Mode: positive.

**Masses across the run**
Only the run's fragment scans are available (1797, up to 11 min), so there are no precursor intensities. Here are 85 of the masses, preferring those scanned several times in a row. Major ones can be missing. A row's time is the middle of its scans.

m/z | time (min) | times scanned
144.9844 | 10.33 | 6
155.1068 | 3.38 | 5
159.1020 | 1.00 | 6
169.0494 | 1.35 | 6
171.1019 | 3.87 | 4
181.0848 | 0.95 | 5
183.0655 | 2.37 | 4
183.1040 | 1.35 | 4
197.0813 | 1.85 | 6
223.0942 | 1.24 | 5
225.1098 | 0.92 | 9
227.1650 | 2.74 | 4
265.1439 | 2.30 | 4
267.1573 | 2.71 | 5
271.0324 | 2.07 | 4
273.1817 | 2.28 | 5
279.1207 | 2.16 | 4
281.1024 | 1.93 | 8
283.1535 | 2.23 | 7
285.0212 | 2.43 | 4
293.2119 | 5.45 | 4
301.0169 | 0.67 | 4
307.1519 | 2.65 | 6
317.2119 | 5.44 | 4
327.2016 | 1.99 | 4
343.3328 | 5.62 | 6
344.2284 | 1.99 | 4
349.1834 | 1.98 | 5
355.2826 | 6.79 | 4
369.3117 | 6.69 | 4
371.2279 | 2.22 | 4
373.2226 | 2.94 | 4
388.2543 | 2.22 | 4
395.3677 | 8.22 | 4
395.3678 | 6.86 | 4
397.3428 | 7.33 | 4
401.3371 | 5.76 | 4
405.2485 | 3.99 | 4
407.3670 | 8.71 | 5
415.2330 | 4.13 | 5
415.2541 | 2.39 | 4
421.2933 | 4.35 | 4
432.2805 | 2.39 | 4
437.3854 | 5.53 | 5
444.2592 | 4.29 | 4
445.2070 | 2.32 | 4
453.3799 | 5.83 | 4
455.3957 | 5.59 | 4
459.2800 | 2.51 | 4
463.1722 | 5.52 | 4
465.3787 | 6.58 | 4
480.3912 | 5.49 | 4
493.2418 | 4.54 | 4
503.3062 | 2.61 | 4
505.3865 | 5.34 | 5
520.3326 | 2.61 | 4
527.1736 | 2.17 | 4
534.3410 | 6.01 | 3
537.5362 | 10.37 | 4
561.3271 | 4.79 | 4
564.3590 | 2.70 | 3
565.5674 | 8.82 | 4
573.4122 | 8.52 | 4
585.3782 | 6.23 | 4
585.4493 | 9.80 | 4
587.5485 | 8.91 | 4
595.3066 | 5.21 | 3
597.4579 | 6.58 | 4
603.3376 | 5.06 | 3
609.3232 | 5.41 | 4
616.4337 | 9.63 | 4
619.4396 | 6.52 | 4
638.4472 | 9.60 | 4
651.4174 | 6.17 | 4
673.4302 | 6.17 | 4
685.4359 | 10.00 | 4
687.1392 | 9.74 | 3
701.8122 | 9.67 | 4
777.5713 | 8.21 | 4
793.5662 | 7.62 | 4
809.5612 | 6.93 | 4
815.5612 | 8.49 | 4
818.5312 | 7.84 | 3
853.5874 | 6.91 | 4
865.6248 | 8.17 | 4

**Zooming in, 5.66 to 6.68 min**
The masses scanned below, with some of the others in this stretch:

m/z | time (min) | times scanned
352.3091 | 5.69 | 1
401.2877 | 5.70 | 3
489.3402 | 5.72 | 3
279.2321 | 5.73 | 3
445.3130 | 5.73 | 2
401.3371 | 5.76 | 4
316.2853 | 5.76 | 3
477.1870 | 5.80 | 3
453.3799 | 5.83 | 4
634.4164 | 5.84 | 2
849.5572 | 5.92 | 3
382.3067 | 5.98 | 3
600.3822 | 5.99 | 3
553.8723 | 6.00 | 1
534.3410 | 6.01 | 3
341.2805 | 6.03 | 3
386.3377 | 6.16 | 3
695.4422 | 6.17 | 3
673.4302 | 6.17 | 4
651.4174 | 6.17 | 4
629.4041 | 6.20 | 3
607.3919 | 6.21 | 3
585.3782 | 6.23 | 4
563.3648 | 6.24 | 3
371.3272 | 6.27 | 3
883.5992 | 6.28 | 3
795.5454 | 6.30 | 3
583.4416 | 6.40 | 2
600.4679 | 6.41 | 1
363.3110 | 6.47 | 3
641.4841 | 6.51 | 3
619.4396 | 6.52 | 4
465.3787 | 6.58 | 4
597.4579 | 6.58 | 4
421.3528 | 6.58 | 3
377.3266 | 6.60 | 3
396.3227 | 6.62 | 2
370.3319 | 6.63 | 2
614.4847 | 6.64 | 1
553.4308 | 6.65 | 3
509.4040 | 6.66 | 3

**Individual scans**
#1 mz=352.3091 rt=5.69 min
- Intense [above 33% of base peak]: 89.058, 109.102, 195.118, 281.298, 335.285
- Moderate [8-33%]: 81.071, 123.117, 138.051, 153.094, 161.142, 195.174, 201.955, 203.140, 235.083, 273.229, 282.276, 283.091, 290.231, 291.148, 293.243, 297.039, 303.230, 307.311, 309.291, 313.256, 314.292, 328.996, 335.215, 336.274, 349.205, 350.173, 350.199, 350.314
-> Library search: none. No formula scored well. Small ions: 123.117 C9H15+, 109.102 C8H13+.

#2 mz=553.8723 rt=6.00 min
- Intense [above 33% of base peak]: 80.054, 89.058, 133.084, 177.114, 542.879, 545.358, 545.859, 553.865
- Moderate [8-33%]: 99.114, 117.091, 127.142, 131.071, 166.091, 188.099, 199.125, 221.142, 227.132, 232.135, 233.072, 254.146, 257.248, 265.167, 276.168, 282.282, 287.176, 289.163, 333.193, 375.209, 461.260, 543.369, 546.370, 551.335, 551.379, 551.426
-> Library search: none. No formula scored well. Small ions: 131.071 C6H11O3+, 117.091 C6H13O2+.

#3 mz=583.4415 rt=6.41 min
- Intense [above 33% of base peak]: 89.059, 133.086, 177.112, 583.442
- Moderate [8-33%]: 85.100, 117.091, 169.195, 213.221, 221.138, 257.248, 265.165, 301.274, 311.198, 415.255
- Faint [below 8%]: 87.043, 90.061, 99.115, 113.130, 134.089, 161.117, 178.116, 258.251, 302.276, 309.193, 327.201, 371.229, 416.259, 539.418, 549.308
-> Tentatively Polidocanol, CCCCCCCCCCCCOCCOCCOCCOCCOCCOCCOCCOCCOCCO or a related isomer (C30H62O10, [M+H]+). Likely class: Organooxygen compounds.
Peaks:
583.442: precursor
415.255: C18H39O10+ (C12H24 lost)
327.201: C14H31O8+
301.274: C18H37O3+
265.165: C12H25O6+
257.248: C16H33O2+
221.138: C10H21O5+
213.221: C14H29O+
169.195: C12H25+
161.117: C8H17O3+
133.086: C6H13O3+
117.091: C6H13O2+

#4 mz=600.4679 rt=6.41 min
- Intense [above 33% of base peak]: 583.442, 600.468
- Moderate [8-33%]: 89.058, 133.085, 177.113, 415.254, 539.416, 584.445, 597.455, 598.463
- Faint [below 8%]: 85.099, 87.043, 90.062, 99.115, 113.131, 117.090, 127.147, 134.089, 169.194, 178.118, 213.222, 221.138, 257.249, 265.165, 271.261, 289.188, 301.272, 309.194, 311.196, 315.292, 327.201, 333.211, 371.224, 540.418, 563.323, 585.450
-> Elutes with scan 3, and together they fit one molecule, C30H62O10, as [M+H]+ there and [M+NH4]+ here. Tentatively Polidocanol, CCCCCCCCCCCCOCCOCCOCCOCCOCCOCCOCCOCCOCCO or a related isomer (C30H62O10, [M+NH4]+). This scan alone may not settle the call.
Peaks:
583.442: C30H63O10+ (NH3 lost)
539.416: C28H59O9+ (C2H7NO lost)
415.254: C18H39O10+ (C12H27N lost)
327.201: C14H31O8+
301.272: C18H37O3+
271.261: C17H35O2+
221.138: C10H21O5+
169.194: C12H25+
133.085: C6H13O3+
127.147: C9H19+
117.090: C6H13O2+
87.043: C4H7O2+

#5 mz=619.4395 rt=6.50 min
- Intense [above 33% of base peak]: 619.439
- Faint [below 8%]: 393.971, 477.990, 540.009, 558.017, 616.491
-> Best ion formula, uncertain: C31H64NaO10+. Another ion of the same compound would help confirm this.

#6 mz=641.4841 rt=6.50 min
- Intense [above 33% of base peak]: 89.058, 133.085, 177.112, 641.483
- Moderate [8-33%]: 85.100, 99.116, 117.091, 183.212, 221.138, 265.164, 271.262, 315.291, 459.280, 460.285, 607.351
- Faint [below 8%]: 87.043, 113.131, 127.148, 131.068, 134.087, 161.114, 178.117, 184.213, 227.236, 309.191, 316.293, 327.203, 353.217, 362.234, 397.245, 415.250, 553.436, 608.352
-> Best ion formula, uncertain: C33H69O11+. This scan alone may not settle the call.
Candidates for C33H68O11 [M+H]+, with the chance of each:
10% C13-Alcohol-10-ethoxylate, CCCCCCCCCCCCCOCCOCCOCCOCCOCCOCCOCCOCCOCCOCCO
90% something else
Peaks:
641.483: precursor
459.280: C20H43O11+ (C13H26 lost)
353.217: C16H33O8+
309.191: C14H29O7+
271.262: C17H35O2+
265.164: C12H25O6+
227.236: C15H31O+
221.138: C10H21O5+
133.085: C6H13O3+
127.148: C9H19+
117.091: C6H13O2+
99.116: C7H15+

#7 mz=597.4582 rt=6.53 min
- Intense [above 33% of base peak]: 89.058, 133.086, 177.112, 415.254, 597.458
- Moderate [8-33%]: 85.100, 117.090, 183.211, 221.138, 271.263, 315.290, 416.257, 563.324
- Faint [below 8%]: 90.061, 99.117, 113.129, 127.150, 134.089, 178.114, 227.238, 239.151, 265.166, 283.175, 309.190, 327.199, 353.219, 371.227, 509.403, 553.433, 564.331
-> Likely formula C31H64O10 ([M+H]+, ion C31H65O10+). Likely class: Organooxygen compounds.
Candidates for C31H64O10 [M+H]+, with the chance of each:
35% CCCCCCCCCCCCCOCCOCCOCCOCCOCCOCCOCCOCCOCCO
4% CCCCCCCCCCC(C)COCCOCCOCCOCCOCCOCCOCCOCCOCCO
4% CC(C)CCCCCCCCCCOCCOCCOCCOCCOCCOCCOCCOCCOCCO
3% CCCCCCCC(CCCCC)OCCOCCOCCOCCOCCOCCOCCOCCOCCO
54% something else
Peaks:
597.458: precursor
509.403: C27H57O8+ (C4H8O2 lost)
415.254: C18H39O10+ (C13H26 lost)
371.227: C16H35O9+
315.290: C19H39O3+
309.190: C14H29O7+
283.175: C12H27O7+
271.263: C17H35O2+
221.138: C10H21O5+
183.211: C13H27+
133.086: C6H13O3+
117.090: C6H13O2+
99.117: C7H15+

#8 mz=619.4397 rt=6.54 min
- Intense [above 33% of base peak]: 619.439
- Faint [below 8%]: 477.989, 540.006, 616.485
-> Elutes with scan 7, and together they fit one molecule, C31H64O10, as [M+H]+ there and [M+Na]+ here. So this ion is probably C31H64NaO10+.

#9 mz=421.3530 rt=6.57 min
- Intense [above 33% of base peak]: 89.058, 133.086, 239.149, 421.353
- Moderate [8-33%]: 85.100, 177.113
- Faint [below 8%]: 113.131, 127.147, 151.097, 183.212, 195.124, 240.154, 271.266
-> Likely formula C23H48O6 ([M+H]+, ion C23H49O6+). This scan alone may not settle the call.
Peaks:
421.353: precursor
239.149: C10H23O6+ (C13H26 lost)
151.097: C6H15O4+
127.147: C9H19+
113.131: C8H17+

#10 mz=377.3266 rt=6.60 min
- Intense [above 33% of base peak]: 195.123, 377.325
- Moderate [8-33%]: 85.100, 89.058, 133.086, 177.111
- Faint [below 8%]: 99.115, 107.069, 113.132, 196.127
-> Likely formula C21H44O5 ([M+H]+, ion C21H45O5+). This scan alone may not settle the call.
Candidates for C21H44O5 [M+H]+, with the chance of each:
28% 2-[2-[2-(2-tridecoxyethoxy)ethoxy]ethoxy]ethanol, CCCCCCCCCCCCCOCCOCCOCCOCCO
3% 1-[2-[2-[2-(2-pentoxyethoxy)ethoxy]ethoxy]ethoxy]octane, CCCCCCCCOCCOCCOCCOCCOCCCCC
3% 1-[2-[2-[2-(2-hexoxyethoxy)ethoxy]ethoxy]ethoxy]heptane, CCCCCCCOCCOCCOCCOCCOCCCCCC
66% something else
Peaks:
377.325: precursor
195.123: C8H19O5+ (C13H26 lost)
113.132: C8H17+
107.069: C4H11O3+

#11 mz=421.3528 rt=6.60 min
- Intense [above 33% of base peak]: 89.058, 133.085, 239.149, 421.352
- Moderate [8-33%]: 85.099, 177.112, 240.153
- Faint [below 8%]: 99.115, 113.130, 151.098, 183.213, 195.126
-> Composition C23H49O6+; not identified further. This scan alone may not settle the call.

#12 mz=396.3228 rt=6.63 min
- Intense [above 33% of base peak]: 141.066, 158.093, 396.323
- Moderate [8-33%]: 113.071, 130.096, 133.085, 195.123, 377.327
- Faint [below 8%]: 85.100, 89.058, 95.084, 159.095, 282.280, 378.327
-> Best ion formula, uncertain: C22H42N3O3+. This scan alone may not settle the call.
Peaks:
158.093: C6H12N3O2+
141.066: C6H9N2O2+
130.096: C5H12N3O+
113.071: C5H9N2O+
85.100: C6H13+

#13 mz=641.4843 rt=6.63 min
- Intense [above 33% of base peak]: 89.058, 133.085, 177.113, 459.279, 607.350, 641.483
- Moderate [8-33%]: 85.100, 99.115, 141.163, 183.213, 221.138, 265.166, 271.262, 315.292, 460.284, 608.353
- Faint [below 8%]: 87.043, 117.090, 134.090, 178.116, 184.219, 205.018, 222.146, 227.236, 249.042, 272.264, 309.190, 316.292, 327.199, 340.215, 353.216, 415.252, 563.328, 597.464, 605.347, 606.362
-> Best ion formula, uncertain: C33H69O11+. This scan alone may not settle the call.

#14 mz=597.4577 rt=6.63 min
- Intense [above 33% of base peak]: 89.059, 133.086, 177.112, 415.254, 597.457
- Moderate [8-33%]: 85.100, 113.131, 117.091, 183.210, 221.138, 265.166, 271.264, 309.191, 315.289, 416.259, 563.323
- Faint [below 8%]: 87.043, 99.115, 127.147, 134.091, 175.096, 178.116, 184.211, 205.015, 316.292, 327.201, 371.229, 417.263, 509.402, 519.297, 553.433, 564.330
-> Likely formula C31H64O10 ([M+H]+, ion C31H65O10+). Likely class: Organooxygen compounds.
Candidates for C31H64O10 [M+H]+, with the chance of each:
35% CCCCCCCCCCCCCOCCOCCOCCOCCOCCOCCOCCOCCOCCO
4% CCCCCCCCCCC(C)COCCOCCOCCOCCOCCOCCOCCOCCOCCO
4% CC(C)CCCCCCCCCCOCCOCCOCCOCCOCCOCCOCCOCCOCCO
3% CCCCCCCC(CCCCC)OCCOCCOCCOCCOCCOCCOCCOCCOCCO
54% something else
Peaks:
597.457: precursor
509.402: C27H57O8+ (C4H8O2 lost)
415.254: C18H39O10+ (C13H26 lost)
327.201: C14H31O8+
315.289: C19H39O3+
309.191: C14H29O7+
271.264: C17H35O2+
221.138: C10H21O5+
183.210: C13H27+
175.096: C8H15O4+
133.086: C6H13O3+
127.147: C9H19+
117.091: C6H13O2+
113.131: C8H17+
87.043: C4H7O2+

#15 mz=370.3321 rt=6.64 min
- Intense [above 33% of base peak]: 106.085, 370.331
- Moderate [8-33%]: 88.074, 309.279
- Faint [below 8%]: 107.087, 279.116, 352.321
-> Composition C22H44NO3+; not identified further. This scan alone may not settle the call.
Peaks:
370.331: precursor
352.321: C22H42NO2+ (H2O lost)
309.279: C20H37O2+ (C2H7NO lost)
106.085: C4H12NO2+

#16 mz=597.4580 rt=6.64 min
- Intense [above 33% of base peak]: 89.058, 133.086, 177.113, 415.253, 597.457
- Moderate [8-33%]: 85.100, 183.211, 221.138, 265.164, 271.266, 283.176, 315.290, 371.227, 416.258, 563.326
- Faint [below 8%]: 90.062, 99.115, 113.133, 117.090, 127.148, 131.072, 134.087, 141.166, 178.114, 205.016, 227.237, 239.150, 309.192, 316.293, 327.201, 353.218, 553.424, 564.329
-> Likely formula C31H64O10 ([M+H]+, ion C31H65O10+). Likely class: Organooxygen compounds.
Candidates for C31H64O10 [M+H]+, with the chance of each:
35% CCCCCCCCCCCCCOCCOCCOCCOCCOCCOCCOCCOCCOCCO
4% CCCCCCCCCCC(C)COCCOCCOCCOCCOCCOCCOCCOCCOCCO
4% CC(C)CCCCCCCCCCOCCOCCOCCOCCOCCOCCOCCOCCOCCO
3% CCCCCCCC(CCCCC)OCCOCCOCCOCCOCCOCCOCCOCCOCCO
54% something else
Peaks:
597.457: precursor
415.253: C18H39O10+ (C13H26 lost)
371.227: C16H35O9+
327.201: C14H31O8+
315.290: C19H39O3+
265.164: C12H25O6+
227.237: C15H31O+
221.138: C10H21O5+
183.211: C13H27+
133.086: C6H13O3+
127.148: C9H19+
117.090: C6H13O2+
113.133: C8H17+
85.100: C6H13+

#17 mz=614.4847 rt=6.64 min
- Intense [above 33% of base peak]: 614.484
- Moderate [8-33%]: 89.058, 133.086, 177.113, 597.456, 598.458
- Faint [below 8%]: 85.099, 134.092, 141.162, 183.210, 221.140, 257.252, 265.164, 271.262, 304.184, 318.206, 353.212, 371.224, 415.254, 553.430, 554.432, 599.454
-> Elutes with scan 7, and together they fit one molecule, C31H64O10, as [M+H]+ there and [M+NH4]+ here. Tentatively CCCCCCCCCCOCC(C)OCC(C)OCC(C)OCCOCCOCCOCCOCCOCCO or a related isomer (C31H64O10, [M+NH4]+). This scan alone may not settle the call.
Peaks:
614.484: precursor
597.456: C31H65O10+ (NH3 lost)
553.430: C29H61O9+ (C2H7NO lost)
415.254: C18H39O10+ (C13H29N lost)
318.206: C19H28NO3+
271.262: C17H35O2+
265.164: C12H25O6+
183.210: C13H27+
133.086: C6H13O3+

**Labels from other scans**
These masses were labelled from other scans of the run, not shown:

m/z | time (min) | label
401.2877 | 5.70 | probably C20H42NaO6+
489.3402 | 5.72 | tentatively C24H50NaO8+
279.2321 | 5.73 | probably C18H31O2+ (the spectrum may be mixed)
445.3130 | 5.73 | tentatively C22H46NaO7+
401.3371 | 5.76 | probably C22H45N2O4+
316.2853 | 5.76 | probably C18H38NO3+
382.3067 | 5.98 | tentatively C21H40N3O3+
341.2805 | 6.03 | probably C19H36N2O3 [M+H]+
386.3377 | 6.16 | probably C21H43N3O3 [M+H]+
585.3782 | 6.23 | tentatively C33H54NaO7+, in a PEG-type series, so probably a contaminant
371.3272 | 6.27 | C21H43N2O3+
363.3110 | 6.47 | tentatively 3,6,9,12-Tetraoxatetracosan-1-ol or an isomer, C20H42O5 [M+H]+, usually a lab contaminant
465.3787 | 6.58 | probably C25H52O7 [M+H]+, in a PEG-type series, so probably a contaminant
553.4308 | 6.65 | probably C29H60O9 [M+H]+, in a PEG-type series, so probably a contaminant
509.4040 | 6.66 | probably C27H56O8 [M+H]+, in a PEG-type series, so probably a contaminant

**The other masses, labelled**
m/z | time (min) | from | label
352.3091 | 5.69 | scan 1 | unlabelled
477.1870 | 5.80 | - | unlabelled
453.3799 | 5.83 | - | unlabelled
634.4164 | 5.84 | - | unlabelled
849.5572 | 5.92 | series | probably a PEG-type polymer or detergent, one of a series 44.026 Da apart in neutral mass
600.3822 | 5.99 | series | probably a PEG-type polymer or detergent, one of a series 44.026 Da apart in neutral mass
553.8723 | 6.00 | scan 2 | unlabelled
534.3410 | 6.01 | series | probably a PEG-type polymer or detergent, one of a series 44.026 Da apart in neutral mass
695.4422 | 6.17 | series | probably a PEG-type polymer or detergent, one of a series 44.026 Da apart in neutral mass
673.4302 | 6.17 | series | probably a PEG-type polymer or detergent, one of a series 44.026 Da apart in neutral mass
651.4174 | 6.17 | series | probably a PEG-type polymer or detergent, one of a series 44.026 Da apart in neutral mass
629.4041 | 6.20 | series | probably a PEG-type polymer or detergent, one of a series 44.026 Da apart in neutral mass
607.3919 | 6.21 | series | probably a PEG-type polymer or detergent, one of a series 44.026 Da apart in neutral mass
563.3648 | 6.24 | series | probably a PEG-type polymer or detergent, one of a series 44.026 Da apart in neutral mass
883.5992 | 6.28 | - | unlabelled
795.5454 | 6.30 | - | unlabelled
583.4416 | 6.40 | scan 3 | tentatively Polidocanol or an isomer, C30H62O10 [M+H]+, usually a lab contaminant
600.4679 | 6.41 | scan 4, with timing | probably [M+NH4]+ of the molecule that gives 583.4416 (tentatively Polidocanol or an isomer), usually a lab contaminant
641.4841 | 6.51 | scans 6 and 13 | tentatively C33H69O11+, in a PEG-type series, so probably a contaminant
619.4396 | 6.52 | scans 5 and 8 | tentatively C31H64NaO10+
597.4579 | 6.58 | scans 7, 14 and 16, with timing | probably [M+H]+ of the molecule that gives 614.4847 (C31H64O10), usually a lab contaminant
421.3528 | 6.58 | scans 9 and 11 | probably C23H48O6 [M+H]+, in a PEG-type series, so probably a contaminant
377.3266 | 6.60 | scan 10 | probably C21H44O5 [M+H]+, in a PEG-type series, so probably a contaminant
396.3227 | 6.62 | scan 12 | tentatively C22H42N3O3+
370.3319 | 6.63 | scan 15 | probably C22H44NO3+
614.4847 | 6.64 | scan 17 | tentatively CCCCCCCCCCOCC(C)OCC(C)OCC(C)OCCOCCOCCOCCOCCOCCO or an isomer, C31H64O10 [M+NH4]+, usually a lab contaminant

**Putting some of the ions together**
- At 6.40 min, 2 masses probably come from one molecule, tentatively Polidocanol or an isomer (C30H62O10), usually a lab contaminant: 583.4416 [M+H]+ and 600.4679 [M+NH4]+.
- At 6.64 min, 2 masses probably come from one molecule, tentatively CCCCCCCCCCOCC(C)OCC(C)OCC(C)OCCOCCOCCOCCOCCOCCO or an isomer (C31H64O10), usually a lab contaminant: 614.4847 [M+NH4]+ and 597.4579 [M+H]+.